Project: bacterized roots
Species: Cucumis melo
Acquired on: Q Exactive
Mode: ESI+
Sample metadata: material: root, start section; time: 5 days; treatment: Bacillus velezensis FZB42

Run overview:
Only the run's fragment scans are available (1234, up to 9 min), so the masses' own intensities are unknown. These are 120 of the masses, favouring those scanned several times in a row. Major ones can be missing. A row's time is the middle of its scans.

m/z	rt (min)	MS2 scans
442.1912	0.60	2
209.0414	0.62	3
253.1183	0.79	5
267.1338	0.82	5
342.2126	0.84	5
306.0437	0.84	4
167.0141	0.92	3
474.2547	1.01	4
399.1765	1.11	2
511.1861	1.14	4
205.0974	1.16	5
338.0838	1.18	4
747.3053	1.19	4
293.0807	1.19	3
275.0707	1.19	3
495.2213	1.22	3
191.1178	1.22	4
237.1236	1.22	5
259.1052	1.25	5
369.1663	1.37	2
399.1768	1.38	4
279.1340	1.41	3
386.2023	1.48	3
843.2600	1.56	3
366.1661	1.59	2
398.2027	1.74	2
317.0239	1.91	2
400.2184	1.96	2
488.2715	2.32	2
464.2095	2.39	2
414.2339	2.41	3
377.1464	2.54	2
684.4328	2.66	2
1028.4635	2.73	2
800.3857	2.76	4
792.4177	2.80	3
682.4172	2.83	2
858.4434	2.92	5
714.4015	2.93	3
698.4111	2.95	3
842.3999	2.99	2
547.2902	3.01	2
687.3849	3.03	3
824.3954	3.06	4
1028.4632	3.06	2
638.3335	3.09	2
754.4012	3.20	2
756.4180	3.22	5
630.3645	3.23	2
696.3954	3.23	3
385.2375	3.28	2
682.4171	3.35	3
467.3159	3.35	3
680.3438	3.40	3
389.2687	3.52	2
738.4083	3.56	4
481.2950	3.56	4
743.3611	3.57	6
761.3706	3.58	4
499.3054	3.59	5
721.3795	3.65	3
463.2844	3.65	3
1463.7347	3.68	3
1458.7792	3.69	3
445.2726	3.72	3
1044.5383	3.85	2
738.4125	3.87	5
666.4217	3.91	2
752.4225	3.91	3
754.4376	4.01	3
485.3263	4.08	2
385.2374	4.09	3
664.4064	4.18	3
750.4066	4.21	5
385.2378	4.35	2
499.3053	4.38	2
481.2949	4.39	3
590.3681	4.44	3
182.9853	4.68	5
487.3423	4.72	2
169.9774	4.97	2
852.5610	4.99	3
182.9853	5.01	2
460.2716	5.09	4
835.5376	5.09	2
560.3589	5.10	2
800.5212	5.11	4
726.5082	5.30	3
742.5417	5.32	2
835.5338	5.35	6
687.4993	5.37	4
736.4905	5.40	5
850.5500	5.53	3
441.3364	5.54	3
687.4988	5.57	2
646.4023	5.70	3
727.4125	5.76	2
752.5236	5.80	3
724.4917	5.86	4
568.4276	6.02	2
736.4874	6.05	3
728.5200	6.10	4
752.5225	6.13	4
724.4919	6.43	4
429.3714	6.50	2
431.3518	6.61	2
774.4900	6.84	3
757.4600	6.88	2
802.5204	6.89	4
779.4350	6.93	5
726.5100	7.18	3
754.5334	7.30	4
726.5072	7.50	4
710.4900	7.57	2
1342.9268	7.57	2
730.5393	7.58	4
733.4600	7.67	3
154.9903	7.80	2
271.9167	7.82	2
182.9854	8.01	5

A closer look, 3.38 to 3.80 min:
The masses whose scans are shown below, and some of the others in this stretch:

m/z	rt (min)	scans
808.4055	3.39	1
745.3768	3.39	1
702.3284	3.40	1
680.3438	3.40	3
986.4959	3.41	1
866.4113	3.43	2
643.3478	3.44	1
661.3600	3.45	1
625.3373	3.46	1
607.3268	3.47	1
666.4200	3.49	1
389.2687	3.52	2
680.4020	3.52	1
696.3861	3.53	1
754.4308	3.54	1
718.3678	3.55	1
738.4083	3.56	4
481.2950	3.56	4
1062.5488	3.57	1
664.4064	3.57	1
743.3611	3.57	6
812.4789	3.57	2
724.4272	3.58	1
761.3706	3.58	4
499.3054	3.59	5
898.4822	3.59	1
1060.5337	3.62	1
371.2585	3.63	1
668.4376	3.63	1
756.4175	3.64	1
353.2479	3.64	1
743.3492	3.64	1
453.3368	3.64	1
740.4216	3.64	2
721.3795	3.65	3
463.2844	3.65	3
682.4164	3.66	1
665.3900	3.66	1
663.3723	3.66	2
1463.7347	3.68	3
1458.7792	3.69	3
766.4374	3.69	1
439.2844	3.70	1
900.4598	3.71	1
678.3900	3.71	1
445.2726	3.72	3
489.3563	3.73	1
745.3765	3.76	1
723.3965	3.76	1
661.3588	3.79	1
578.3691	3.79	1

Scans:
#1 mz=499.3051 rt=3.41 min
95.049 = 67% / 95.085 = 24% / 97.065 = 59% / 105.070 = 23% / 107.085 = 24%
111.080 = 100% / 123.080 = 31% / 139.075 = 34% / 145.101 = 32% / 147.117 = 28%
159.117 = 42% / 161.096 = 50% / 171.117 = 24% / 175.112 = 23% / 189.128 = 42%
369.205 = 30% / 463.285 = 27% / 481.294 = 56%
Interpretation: Composition C30H43O6+; not identified further. Likely class: Steroids and steroid derivatives.
Peak formulas, by exact mass: 481.294 = C30H41O5+ (loss of H2O); 463.285 = C30H39O4+ (loss of 2 H2O); 369.205 = C23H29O4+; 189.128 = C13H17O+; 175.112 = C12H15O+; 171.117 = C13H15+; 161.096 = C11H13O+; 159.117 = C12H15+; 147.117 = C11H15+; 145.101 = C11H13+; 139.075 = C8H11O2+; 123.080 = C8H11O+; 111.080 = C7H11O+; 107.085 = C8H11+; 105.070 = C8H9+; 97.065 = C6H9O+; 95.085 = C7H11+; 95.049 = C6H7O+

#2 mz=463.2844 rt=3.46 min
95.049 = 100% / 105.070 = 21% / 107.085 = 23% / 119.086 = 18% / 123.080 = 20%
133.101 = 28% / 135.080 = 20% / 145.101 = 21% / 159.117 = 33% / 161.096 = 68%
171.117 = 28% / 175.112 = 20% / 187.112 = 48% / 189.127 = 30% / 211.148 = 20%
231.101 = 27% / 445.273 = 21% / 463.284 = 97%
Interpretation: Composition C30H39O4+; not identified further.
Peak formulas, by exact mass: 463.284 = precursor; 445.273 = C30H37O3+ (loss of H2O); 231.101 = C14H15O3+; 211.148 = C16H19+; 189.127 = C13H17O+; 187.112 = C13H15O+; 175.112 = C12H15O+; 171.117 = C13H15+; 161.096 = C11H13O+; 159.117 = C12H15+; 145.101 = C11H13+; 135.080 = C9H11O+; 133.101 = C10H13+; 123.080 = C8H11O+; 119.086 = C9H11+; 107.085 = C8H11+; 105.070 = C8H9+; 95.049 = C6H7O+

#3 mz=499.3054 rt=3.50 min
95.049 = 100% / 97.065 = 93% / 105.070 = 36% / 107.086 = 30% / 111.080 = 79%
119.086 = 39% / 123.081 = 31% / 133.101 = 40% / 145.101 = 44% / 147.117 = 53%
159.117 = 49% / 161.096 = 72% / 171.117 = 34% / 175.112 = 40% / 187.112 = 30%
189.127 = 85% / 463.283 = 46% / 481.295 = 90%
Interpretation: Composition C30H43O6+; not identified further.
Peak formulas, by exact mass: 481.295 = C30H41O5+ (loss of H2O); 463.283 = C30H39O4+ (loss of 2 H2O); 189.127 = C13H17O+; 187.112 = C13H15O+; 175.112 = C12H15O+; 171.117 = C13H15+; 161.096 = C11H13O+; 159.117 = C12H15+; 147.117 = C11H15+; 145.101 = C11H13+; 133.101 = C10H13+; 123.081 = C8H11O+; 119.086 = C9H11+; 111.080 = C7H11O+; 107.086 = C8H11+; 105.070 = C8H9+; 97.065 = C6H9O+; 95.049 = C6H7O+

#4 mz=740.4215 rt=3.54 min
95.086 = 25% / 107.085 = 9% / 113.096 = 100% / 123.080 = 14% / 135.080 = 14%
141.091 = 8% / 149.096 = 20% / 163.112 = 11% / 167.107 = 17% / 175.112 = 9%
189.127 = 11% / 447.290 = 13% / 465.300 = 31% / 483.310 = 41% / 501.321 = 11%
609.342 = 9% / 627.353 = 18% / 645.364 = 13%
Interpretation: [M+NH4]+ of C38H58O13. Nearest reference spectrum Arvenin II, CC(=O)OC(C)(C)CCC(=O)C(C)(O)C1C(O)CC2(C)C3CC=C4C(CC(OC5OC(CO)C(O)C(O)C5O)C(=O)C4(C)C)C3(C)C(=O)CC12C; the fit is partial, so an isomer is as likely.
Peak formulas, by exact mass: 645.364 = C36H53O10+; 501.321 = C30H45O6+; 483.310 = C30H43O5+; 189.127 = C13H17O+; 175.112 = C12H15O+; 167.107 = C10H15O2+; 163.112 = C11H15O+; 149.096 = C10H13O+; 135.080 = C9H11O+; 123.080 = C8H11O+; 113.096 = C7H13O+; 107.085 = C8H11+; 95.086 = C7H11+

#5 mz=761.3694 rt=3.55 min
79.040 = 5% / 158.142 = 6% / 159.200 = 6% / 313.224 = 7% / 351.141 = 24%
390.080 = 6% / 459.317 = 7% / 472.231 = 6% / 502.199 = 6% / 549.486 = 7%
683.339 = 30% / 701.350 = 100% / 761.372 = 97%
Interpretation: C38H58NaO14+; most likely C38H58O14 as [M+Na]+. No structure assigned.
Peak formulas, by exact mass: 761.372 = precursor; 701.350 = C36H54NaO12+ (loss of C2H4O2); 683.339 = C36H52NaO11+ (loss of C2H6O3); 351.141 = C16H24NaO7+; 79.040 = C2H7O3+
Structure candidates for C38H58O14 [M+Na]+, most likely first: 10% CC(=O)OC(C)(C)C=CC(=O)C(C)(O)C1C(O)CC2(C)C3C(O)C=C4C(CC(OC5OC(CO)C(O)C(O)C5O)C(O)C4(C)C)C3(C)C(=O)CC12C (in silico); 90% other

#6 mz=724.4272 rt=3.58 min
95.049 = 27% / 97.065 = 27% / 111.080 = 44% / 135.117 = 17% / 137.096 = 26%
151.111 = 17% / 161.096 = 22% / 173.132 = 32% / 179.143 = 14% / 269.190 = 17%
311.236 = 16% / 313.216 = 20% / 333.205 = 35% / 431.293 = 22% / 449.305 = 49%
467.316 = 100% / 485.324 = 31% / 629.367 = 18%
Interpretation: C38H62NO12+; most likely C38H58O12 as [M+NH4]+. No structure assigned. Likely class: Steroids and steroid derivatives.
Peak formulas, by exact mass: 629.367 = C36H53O9+; 485.324 = C30H45O5+; 467.316 = C30H43O4+; 333.205 = C20H29O4+; 313.216 = C21H29O2+; 311.236 = C22H31O+; 269.190 = C19H25O+; 179.143 = C12H19O+; 173.132 = C13H17+; 161.096 = C11H13O+; 151.111 = C10H15O+; 137.096 = C9H13O+; 135.117 = C10H15+; 111.080 = C7H11O+; 97.065 = C6H9O+; 95.049 = C6H7O+
Structure candidates for C38H58O12 [M+NH4]+, most likely first: 7% CC(=O)OC(C)(C)C=CC(=O)C(C)(O)C1CCC2(C)C3CC=C4C(CC(OC5OC(CO)C(O)C(O)C5O)C(O)C4(C)C)C3(C)C(=O)CC12C; 4% CC(=O)OC(C)(C)C=CC(=O)C(C)(O)C1C(O)CC2(C)C3CC=C4C(CC(OC5OC(CO)C(O)C(O)C5O)C(=O)C4(C)C)C3(C)CCC12C (in silico); 3% CC(=O)OC(C)(C)C=CC(=O)C(C)(O)C1C(O)CC2(C)C3CC=C4C(CCC(OC5OC(CO)C(O)C(O)C5O)C4(C)C)C3(C)C(=O)CC12C (in silico); 86% other

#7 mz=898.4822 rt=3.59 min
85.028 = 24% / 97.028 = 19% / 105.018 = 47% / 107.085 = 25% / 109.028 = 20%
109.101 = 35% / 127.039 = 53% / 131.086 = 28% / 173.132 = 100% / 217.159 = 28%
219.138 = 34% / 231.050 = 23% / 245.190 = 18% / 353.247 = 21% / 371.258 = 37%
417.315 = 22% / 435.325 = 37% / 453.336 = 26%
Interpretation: Best ion formula, uncertain: C45H72NO17+. Another ion of the same compound would help confirm this.
Peak formulas, by exact mass: 453.336 = C30H45O3+; 435.325 = C30H43O2+; 417.315 = C30H41O+; 371.258 = C24H35O3+; 353.247 = C24H33O2+; 245.190 = C17H25O+; 231.050 = C9H11O7+; 219.138 = C14H19O2+; 217.159 = C15H21O+; 173.132 = C13H17+; 131.086 = C10H11+; 127.039 = C6H7O3+; 109.101 = C8H13+; 109.028 = C6H5O2+; 107.085 = C8H11+; 105.018 = C3H5O4+; 97.028 = C5H5O2+; 85.028 = C4H5O2+

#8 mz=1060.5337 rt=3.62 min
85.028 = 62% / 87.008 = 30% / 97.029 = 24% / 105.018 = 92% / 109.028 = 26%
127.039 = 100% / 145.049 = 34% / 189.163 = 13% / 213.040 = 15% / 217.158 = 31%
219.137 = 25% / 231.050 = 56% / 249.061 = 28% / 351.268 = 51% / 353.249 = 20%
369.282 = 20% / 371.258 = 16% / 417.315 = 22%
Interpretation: C51H82NO22+; most likely C51H78O22 as [M+NH4]+. No structure assigned.
Peak formulas, by exact mass: 417.315 = C30H41O+; 371.258 = C24H35O3+; 351.268 = C25H35O+; 249.061 = C9H13O8+; 231.050 = C9H11O7+; 219.137 = C14H19O2+; 217.158 = C15H21O+; 213.040 = C9H9O6+; 189.163 = C14H21+; 145.049 = C6H9O4+; 127.039 = C6H7O3+; 109.028 = C6H5O2+; 105.018 = C3H5O4+; 97.029 = C5H5O2+; 87.008 = C3H3O3+; 85.028 = C4H5O2+

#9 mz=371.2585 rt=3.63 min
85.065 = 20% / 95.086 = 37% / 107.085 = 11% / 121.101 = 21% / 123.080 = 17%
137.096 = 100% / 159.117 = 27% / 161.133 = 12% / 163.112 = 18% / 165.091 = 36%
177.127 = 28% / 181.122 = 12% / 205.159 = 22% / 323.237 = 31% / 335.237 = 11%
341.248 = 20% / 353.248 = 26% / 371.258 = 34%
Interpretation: Composition C24H35O3+; not identified further.
Peak formulas, by exact mass: 371.258 = precursor; 353.248 = C24H33O2+ (loss of H2O); 341.248 = C23H33O2+ (loss of CH2O); 335.237 = C24H31O+ (loss of 2 H2O); 323.237 = C23H31O+ (loss of CH4O2); 205.159 = C14H21O+; 181.122 = C11H17O2+; 177.127 = C12H17O+; 165.091 = C10H13O2+; 163.112 = C11H15O+; 161.133 = C12H17+; 159.117 = C12H15+; 137.096 = C9H13O+; 123.080 = C8H11O+; 107.085 = C8H11+; 95.086 = C7H11+; 85.065 = C5H9O+

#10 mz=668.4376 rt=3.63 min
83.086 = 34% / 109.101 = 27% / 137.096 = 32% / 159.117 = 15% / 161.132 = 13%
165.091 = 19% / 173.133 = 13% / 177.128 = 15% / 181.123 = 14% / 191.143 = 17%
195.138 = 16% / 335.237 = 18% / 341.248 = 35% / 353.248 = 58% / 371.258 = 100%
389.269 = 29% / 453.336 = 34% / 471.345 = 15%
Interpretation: C36H62NO10+; most likely C36H58O10 as [M+NH4]+. No structure assigned.
Peak formulas, by exact mass: 389.269 = C24H37O4+; 371.258 = C24H35O3+; 353.248 = C24H33O2+; 341.248 = C23H33O2+; 335.237 = C24H31O+; 195.138 = C12H19O2+; 191.143 = C13H19O+; 181.123 = C11H17O2+; 177.128 = C12H17O+; 173.133 = C13H17+; 165.091 = C10H13O2+; 161.132 = C12H17+; 159.117 = C12H15+; 137.096 = C9H13O+; 109.101 = C8H13+; 83.086 = C6H11+

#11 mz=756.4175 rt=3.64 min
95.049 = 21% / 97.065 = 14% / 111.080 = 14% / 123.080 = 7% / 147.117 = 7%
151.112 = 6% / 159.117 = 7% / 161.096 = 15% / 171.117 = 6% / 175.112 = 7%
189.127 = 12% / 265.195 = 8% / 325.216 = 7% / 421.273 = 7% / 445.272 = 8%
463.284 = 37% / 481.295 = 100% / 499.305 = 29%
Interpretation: Appears at about the same time as scan 5, and together they fit one molecule, C38H58O14, as [M+Na]+ there and [M+NH4]+ here. That would make the ion C38H62NO14+.
Peak formulas, by exact mass: 499.305 = C30H43O6+; 325.216 = C22H29O2+; 189.127 = C13H17O+; 175.112 = C12H15O+; 171.117 = C13H15+; 161.096 = C11H13O+; 159.117 = C12H15+; 151.112 = C10H15O+; 147.117 = C11H15+; 123.080 = C8H11O+; 111.080 = C7H11O+; 97.065 = C6H9O+; 95.049 = C6H7O+

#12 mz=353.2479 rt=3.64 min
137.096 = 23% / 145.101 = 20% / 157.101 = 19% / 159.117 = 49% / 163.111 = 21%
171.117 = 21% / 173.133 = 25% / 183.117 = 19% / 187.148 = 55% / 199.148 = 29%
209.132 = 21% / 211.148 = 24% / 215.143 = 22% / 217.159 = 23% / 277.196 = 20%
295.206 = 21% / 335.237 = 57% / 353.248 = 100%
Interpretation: Composition C24H33O2+; not identified further.
Peak formulas, by exact mass: 353.248 = precursor; 335.237 = C24H31O+ (loss of H2O); 295.206 = C21H27O+ (loss of C3H6O); 277.196 = C21H25+ (loss of C3H8O2); 217.159 = C15H21O+; 215.143 = C15H19O+; 211.148 = C16H19+; 209.132 = C16H17+; 199.148 = C15H19+; 187.148 = C14H19+; 183.117 = C14H15+; 173.133 = C13H17+; 171.117 = C13H15+; 163.111 = C11H15O+; 159.117 = C12H15+; 157.101 = C12H13+; 145.101 = C11H13+; 137.096 = C9H13O+

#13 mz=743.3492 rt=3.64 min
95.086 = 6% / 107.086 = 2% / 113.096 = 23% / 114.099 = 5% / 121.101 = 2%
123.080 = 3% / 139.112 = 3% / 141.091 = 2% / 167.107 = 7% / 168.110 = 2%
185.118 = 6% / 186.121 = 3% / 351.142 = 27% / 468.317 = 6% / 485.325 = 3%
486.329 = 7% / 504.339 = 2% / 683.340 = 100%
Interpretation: By mass alone: 113.096 C7H13O+, 95.086 C7H11+.

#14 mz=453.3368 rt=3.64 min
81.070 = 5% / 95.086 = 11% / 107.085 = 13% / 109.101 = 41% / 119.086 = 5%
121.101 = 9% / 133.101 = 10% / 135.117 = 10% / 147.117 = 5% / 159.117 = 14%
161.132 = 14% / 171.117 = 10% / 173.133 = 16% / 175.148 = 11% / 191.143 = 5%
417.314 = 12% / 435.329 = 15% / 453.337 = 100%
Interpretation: Composition C30H45O3+; not identified further.
Peak formulas, by exact mass: 453.337 = precursor; 417.314 = C30H41O+ (loss of 2 H2O); 191.143 = C13H19O+; 175.148 = C13H19+; 173.133 = C13H17+; 171.117 = C13H15+; 161.132 = C12H17+; 159.117 = C12H15+; 147.117 = C11H15+; 135.117 = C10H15+; 133.101 = C10H13+; 119.086 = C9H11+; 109.101 = C8H13+; 107.085 = C8H11+; 95.086 = C7H11+; 81.070 = C6H9+

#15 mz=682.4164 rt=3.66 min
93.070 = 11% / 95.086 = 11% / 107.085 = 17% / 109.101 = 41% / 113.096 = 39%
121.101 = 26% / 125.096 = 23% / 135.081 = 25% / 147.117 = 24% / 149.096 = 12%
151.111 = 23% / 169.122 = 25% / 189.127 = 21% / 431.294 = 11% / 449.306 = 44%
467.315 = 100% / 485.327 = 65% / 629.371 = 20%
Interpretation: C36H60NO11+; most likely C36H56O11 as [M+NH4]+. No structure assigned.
Peak formulas, by exact mass: 629.371 = C36H53O9+ (loss of 2 H2O + NH3); 485.327 = C30H45O5+; 189.127 = C13H17O+; 169.122 = C10H17O2+; 151.111 = C10H15O+; 149.096 = C10H13O+; 147.117 = C11H15+; 135.081 = C9H11O+; 125.096 = C8H13O+; 113.096 = C7H13O+; 109.101 = C8H13+; 107.085 = C8H11+; 95.086 = C7H11+; 93.070 = C7H9+
Structure candidates for C36H56O11 [M+NH4]+, most likely first: 14% C=C(C)CCC(=O)C(C)(O)C1C(O)CC2(C)C3CC=C4C(CC(O)C(OC5OC(CO)C(O)C(O)C5O)C4(C)C)C3(C)C(=O)CC12C; 5% CC(=CCCC(C)(O)C1C(O)CC2(C)C3CC=C4C(CC(OC5OC(CO)C(O)C(O)C5O)C(=O)C4(C)C)C3(C)C(=O)CC12C)CO; 3% CC(=CCCC(C)(O)C1C(O)CC2(C)C3C=CC4C(CC(OC5OC(CO)C(O)C(O)C5O)C(=O)C4(C)C)C3(C)C(=O)CC12C)CO; 78% other

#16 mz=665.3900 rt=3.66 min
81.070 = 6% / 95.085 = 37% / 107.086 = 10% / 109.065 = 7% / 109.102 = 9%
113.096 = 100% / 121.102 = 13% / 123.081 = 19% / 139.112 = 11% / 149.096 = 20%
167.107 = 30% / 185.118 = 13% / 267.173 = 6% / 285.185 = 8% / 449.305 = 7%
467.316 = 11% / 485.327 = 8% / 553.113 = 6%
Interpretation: Appears at about the same time as scan 15, and together they fit one molecule, C36H56O11, as [M+NH4]+ there and [M+H]+ here. The ion is then C36H57O11+.
Peak formulas, by exact mass: 485.327 = C30H45O5+; 467.316 = C30H43O4+; 285.185 = C19H25O2+; 185.118 = C10H17O3+; 167.107 = C10H15O2+; 149.096 = C10H13O+; 139.112 = C9H15O+; 123.081 = C8H11O+; 113.096 = C7H13O+; 109.102 = C8H13+; 109.065 = C7H9O+; 107.086 = C8H11+; 95.085 = C7H11+; 81.070 = C6H9+

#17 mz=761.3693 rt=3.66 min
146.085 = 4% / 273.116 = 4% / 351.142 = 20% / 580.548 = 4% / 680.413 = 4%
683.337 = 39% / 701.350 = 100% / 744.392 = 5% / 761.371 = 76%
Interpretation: Best ion formula, uncertain: C38H58NaO14+. Another ion of the same compound would help confirm this.
Peak formulas, by exact mass: 761.371 = precursor; 701.350 = C36H54NaO12+ (loss of C2H4O2); 351.142 = C16H24NaO7+

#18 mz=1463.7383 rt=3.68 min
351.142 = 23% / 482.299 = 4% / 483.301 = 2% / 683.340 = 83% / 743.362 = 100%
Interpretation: Best ion formula, uncertain: C76H112NaO26+. Much of the strong signal is not assigned to this ion.

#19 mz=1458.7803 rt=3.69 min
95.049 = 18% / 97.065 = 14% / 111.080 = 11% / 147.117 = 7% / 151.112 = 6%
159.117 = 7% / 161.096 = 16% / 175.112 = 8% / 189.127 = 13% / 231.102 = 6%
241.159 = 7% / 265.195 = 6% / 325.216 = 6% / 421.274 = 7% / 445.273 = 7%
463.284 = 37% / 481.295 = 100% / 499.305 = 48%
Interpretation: Tentatively Cucurbitacin B 2-O-beta-D-glucoside, CC(=O)OC(C)(C)C=CC(=O)C(C)(O)C1C(O)CC2(C)C3CC=C4C(CC(OC5OC(CO)C(O)C(O)C5O)C(=O)C4(C)C)C3(C)C(=O)CC12C or a related isomer (C38H56O13, [2M+NH4]+). Another ion of the same compound would help confirm this.
Peak formulas, by exact mass: 499.305 = C30H43O6+; 481.295 = C30H41O5+; 463.284 = C30H39O4+; 445.273 = C30H37O3+; 421.274 = C28H37O3+; 325.216 = C22H29O2+; 265.195 = C20H25+; 241.159 = C17H21O+; 231.102 = C14H15O3+; 189.127 = C13H17O+; 175.112 = C12H15O+; 161.096 = C11H13O+; 159.117 = C12H15+; 151.112 = C10H15O+; 147.117 = C11H15+; 111.080 = C7H11O+; 97.065 = C6H9O+; 95.049 = C6H7O+

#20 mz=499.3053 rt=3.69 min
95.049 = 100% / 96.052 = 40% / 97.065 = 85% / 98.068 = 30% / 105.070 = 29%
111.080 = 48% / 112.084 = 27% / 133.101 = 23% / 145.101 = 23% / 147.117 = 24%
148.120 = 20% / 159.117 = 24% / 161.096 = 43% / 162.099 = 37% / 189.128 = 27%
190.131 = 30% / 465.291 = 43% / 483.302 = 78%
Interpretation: C30H43O6+; most likely C30H42O6 as [M+H]+. No structure assigned.
Peak formulas, by exact mass: 189.128 = C13H17O+; 161.096 = C11H13O+; 159.117 = C12H15+; 147.117 = C11H15+; 145.101 = C11H13+; 133.101 = C10H13+; 111.080 = C7H11O+; 105.070 = C8H9+; 97.065 = C6H9O+; 95.049 = C6H7O+
Structure candidates for C30H42O6 [M+H]+, most likely first: 14% C=C(C)C=CC(=O)C(C)(O)C1C(O)CC2(C)C3CC=C4C(CC(O)C(=O)C4(C)C)C3(C)C(=O)CC12C; 86% other

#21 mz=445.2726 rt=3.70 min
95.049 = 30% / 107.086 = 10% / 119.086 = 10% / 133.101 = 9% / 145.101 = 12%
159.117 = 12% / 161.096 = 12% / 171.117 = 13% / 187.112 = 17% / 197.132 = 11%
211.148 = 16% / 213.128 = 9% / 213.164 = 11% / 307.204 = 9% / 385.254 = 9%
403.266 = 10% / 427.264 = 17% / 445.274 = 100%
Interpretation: Best ion formula, uncertain: C30H37O3+. Another ion of the same compound would help confirm this.
Peak formulas, by exact mass: 445.274 = precursor; 427.264 = C30H35O2+ (loss of H2O); 385.254 = C28H33O+ (loss of C2H4O2); 213.164 = C16H21+; 213.128 = C15H17O+; 211.148 = C16H19+; 197.132 = C15H17+; 187.112 = C13H15O+; 171.117 = C13H15+; 161.096 = C11H13O+; 159.117 = C12H15+; 145.101 = C11H13+; 133.101 = C10H13+; 119.086 = C9H11+; 107.086 = C8H11+; 95.049 = C6H7O+

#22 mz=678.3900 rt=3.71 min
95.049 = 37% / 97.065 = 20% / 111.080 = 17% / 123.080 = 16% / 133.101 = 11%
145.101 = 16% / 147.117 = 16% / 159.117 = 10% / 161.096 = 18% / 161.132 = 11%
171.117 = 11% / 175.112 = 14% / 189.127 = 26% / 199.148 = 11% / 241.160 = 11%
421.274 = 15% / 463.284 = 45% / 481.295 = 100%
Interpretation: By mass alone: 171.117 C13H15+, 161.132 C12H17+, 159.117 C12H15+, 147.117 C11H15+, 145.101 C11H13+, 133.101 C10H13+, 111.080 C7H11O+, 97.065 C6H9O+, 95.049 C6H7O+.

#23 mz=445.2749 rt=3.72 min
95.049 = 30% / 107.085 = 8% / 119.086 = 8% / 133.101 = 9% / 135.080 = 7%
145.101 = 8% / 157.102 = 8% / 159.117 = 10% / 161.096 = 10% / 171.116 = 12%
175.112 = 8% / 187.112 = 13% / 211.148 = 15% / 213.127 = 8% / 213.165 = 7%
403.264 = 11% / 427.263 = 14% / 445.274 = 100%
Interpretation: Best ion formula, uncertain: C30H37O3+. Another ion of the same compound would help confirm this.
Peak formulas, by exact mass: 445.274 = precursor; 427.263 = C30H35O2+ (loss of H2O); 403.264 = C28H35O2+ (loss of C2H2O); 213.165 = C16H21+; 213.127 = C15H17O+; 211.148 = C16H19+; 187.112 = C13H15O+; 175.112 = C12H15O+; 171.116 = C13H15+; 161.096 = C11H13O+; 159.117 = C12H15+; 157.102 = C12H13+; 145.101 = C11H13+; 135.080 = C9H11O+; 133.101 = C10H13+; 119.086 = C9H11+; 107.085 = C8H11+; 95.049 = C6H7O+

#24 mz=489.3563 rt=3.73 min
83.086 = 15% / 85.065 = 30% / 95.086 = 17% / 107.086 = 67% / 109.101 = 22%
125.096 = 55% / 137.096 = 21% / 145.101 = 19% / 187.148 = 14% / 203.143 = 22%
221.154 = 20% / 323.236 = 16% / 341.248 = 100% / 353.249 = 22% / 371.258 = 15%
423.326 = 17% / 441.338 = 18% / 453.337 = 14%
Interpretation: Best ion formula, uncertain: C30H49O5+.
Peak formulas, by exact mass: 453.337 = C30H45O3+ (loss of 2 H2O); 441.338 = C29H45O3+ (loss of CH4O2); 423.326 = C29H43O2+; 371.258 = C24H35O3+; 341.248 = C23H33O2+; 221.154 = C14H21O2+; 203.143 = C14H19O+; 187.148 = C14H19+; 145.101 = C11H13+; 137.096 = C9H13O+; 125.096 = C8H13O+; 109.101 = C8H13+; 107.086 = C8H11+; 95.086 = C7H11+; 85.065 = C5H9O+; 83.086 = C6H11+

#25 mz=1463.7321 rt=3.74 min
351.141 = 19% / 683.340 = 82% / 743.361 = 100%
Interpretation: Elutes with scan 19, and together they fit one molecule, C38H56O13, as [2M+NH4]+ there and [2M+Na]+ here. So this ion is probably C76H112NaO26+.

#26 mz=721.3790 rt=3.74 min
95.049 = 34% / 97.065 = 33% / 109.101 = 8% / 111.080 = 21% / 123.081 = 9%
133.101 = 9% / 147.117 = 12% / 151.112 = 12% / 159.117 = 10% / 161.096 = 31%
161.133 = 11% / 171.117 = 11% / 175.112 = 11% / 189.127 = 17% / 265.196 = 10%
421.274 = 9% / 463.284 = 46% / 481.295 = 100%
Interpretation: Elutes with scan 19, and the two masses fit one molecule, C38H56O13, as [2M+NH4]+ there and [M+H]+ here. C38H56O13, seen as [M+H]+. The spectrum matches Cucurbitacin B 2-O-beta-D-glucoside, CC(=O)OC(C)(C)C=CC(=O)C(C)(O)C1C(O)CC2(C)C3CC=C4C(CC(OC5OC(CO)C(O)C(O)C5O)C(=O)C4(C)C)C3(C)C(=O)CC12C (MSI level 2). Regioisomers cannot be ruled out by MS2.
Peak formulas, by exact mass: 481.295 = C30H41O5+; 463.284 = C30H39O4+; 421.274 = C28H37O3+; 265.196 = C20H25+; 189.127 = C13H17O+; 175.112 = C12H15O+; 171.117 = C13H15+; 161.133 = C12H17+; 161.096 = C11H13O+; 159.117 = C12H15+; 151.112 = C10H15O+; 147.117 = C11H15+; 133.101 = C10H13+; 123.081 = C8H11O+; 111.080 = C7H11O+; 109.101 = C8H13+; 97.065 = C6H9O+; 95.049 = C6H7O+

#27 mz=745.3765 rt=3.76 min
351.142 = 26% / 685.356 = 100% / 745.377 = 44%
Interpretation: Likely Arvenin II, CC(=O)OC(C)(C)CCC(=O)C(C)(O)C1C(O)CC2(C)C3CC=C4C(CC(OC5OC(CO)C(O)C(O)C5O)C(=O)C4(C)C)C3(C)C(=O)CC12C or a close isomer (C38H58O13, [M+Na]+).
Peak formulas, by exact mass: 745.377 = precursor; 685.356 = C36H54NaO11+ (loss of C2H4O2); 351.142 = C16H24NaO7+
Structure candidates for C38H58O13 [M+Na]+, most likely first: 45% Arvenin II, CC(=O)OC(C)(C)CCC(=O)C(C)(O)C1C(O)CC2(C)C3CC=C4C(CC(OC5OC(CO)C(O)C(O)C5O)C(=O)C4(C)C)C3(C)C(=O)CC12C; 55% other

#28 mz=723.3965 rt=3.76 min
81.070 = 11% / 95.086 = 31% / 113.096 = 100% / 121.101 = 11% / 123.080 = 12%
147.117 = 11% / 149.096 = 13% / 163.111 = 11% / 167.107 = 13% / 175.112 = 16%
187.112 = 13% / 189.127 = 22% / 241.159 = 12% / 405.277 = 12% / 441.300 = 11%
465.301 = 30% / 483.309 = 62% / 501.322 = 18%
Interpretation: Elutes with scan 27, and the two masses fit one molecule, C38H58O13, as [M+Na]+ there and [M+H]+ here. That would make the ion C38H59O13+.
Peak formulas, by exact mass: 501.322 = C30H45O6+; 483.309 = C30H43O5+; 465.301 = C30H41O4+; 441.300 = C28H41O4+; 405.277 = C28H37O2+; 241.159 = C17H21O+; 189.127 = C13H17O+; 187.112 = C13H15O+; 175.112 = C12H15O+; 167.107 = C10H15O2+; 163.111 = C11H15O+; 149.096 = C10H13O+; 147.117 = C11H15+; 123.080 = C8H11O+; 113.096 = C7H13O+; 95.086 = C7H11+; 81.070 = C6H9+
Structure candidates for C38H58O13 [M+H]+, most likely first: 15% Arvenin II, CC(=O)OC(C)(C)CCC(=O)C(C)(O)C1C(O)CC2(C)C3CC=C4C(CC(OC5OC(CO)C(O)C(O)C5O)C(=O)C4(C)C)C3(C)C(=O)CC12C; 85% other

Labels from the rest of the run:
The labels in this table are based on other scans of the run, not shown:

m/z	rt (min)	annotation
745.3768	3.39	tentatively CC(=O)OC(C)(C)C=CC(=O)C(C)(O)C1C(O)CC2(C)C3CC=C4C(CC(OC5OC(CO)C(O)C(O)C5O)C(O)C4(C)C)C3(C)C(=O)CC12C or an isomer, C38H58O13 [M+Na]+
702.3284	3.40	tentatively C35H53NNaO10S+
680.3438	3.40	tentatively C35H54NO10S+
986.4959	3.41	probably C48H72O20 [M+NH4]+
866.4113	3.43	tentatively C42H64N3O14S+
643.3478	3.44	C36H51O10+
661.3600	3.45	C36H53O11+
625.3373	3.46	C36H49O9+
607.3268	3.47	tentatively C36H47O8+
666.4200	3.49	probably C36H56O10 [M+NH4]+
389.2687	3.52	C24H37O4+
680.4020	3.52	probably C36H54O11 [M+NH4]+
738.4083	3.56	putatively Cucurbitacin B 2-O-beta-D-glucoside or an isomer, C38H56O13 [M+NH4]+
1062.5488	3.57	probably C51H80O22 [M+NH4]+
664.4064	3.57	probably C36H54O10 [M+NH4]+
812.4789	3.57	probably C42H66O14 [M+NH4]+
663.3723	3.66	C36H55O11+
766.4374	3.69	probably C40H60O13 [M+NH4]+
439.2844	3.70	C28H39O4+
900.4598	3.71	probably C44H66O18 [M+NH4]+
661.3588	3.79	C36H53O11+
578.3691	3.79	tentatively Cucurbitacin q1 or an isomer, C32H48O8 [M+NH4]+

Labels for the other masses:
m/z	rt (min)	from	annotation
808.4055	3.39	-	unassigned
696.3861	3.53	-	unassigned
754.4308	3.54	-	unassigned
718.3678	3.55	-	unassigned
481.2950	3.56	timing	probably [M+H-H2O]+ of the molecule that gives 499.3054 (C30H42O6)
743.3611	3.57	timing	probably [M+Na]+ of the molecule that gives 721.3795 (putatively Cucurbitacin B 2-O-beta-D-glucoside or an isomer)
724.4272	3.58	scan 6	probably C38H58O12 [M+NH4]+
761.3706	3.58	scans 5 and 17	probably C38H58O14 [M+Na]+
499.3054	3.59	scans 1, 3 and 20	probably C30H42O6 [M+H]+
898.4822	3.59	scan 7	tentatively C45H72NO17+
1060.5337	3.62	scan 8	probably C51H78O22 [M+NH4]+
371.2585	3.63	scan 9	C24H35O3+
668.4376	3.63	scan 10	probably C36H58O10 [M+NH4]+
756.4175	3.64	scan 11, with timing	probably [M+NH4]+ of the molecule that gives 761.3706 (C38H58O14)
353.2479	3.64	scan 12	C24H33O2+
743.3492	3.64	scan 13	unassigned
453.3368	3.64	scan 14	C30H45O3+
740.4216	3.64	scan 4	tentatively Arvenin II or an isomer, C38H58O13 [M+NH4]+
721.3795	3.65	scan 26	putatively Cucurbitacin B 2-O-beta-D-glucoside or an isomer, C38H56O13 [M+H]+
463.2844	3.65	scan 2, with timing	probably [M+H-2H2O]+ of the molecule that gives 499.3054 (C30H42O6)
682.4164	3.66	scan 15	probably C36H56O11 [M+NH4]+
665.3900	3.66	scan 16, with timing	probably [M+H]+ of the molecule that gives 682.4164 (C36H56O11)
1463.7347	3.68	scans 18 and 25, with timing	probably [2M+Na]+ of the molecule that gives 721.3795 (putatively Cucurbitacin B 2-O-beta-D-glucoside or an isomer)
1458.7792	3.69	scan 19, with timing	probably [2M+NH4]+ of the molecule that gives 721.3795 (putatively Cucurbitacin B 2-O-beta-D-glucoside or an isomer)
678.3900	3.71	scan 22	unassigned
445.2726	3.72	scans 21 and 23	tentatively C30H37O3+
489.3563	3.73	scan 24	tentatively C30H49O5+
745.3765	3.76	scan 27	likely Arvenin II or an isomer, C38H58O13 [M+Na]+
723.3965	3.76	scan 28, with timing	probably [M+H]+ of the molecule that gives 745.3765 (likely Arvenin II or an isomer)

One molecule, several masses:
- At 3.58 min, 2 masses probably come from one molecule, C38H58O14: 761.3706 [M+Na]+ and 756.4175 [M+NH4]+.
- At 3.59 min, 3 masses probably come from one molecule, C30H42O6: 499.3054 [M+H]+, 481.2950 [M+H-H2O]+ and 463.2844 [M+H-2H2O]+.
- At 3.65 min, 4 masses probably come from one molecule, putatively Cucurbitacin B 2-O-beta-D-glucoside or an isomer (C38H56O13): 721.3795 [M+H]+, 743.3611 [M+Na]+, 1463.7347 [2M+Na]+ and 1458.7792 [2M+NH4]+.
- At 3.66 min, 2 masses probably come from one molecule, C36H56O11: 682.4164 [M+NH4]+ and 665.3900 [M+H]+.
- At 3.76 min, 2 masses probably come from one molecule, likely Arvenin II or an isomer (C38H58O13): 745.3765 [M+Na]+ and 723.3965 [M+H]+.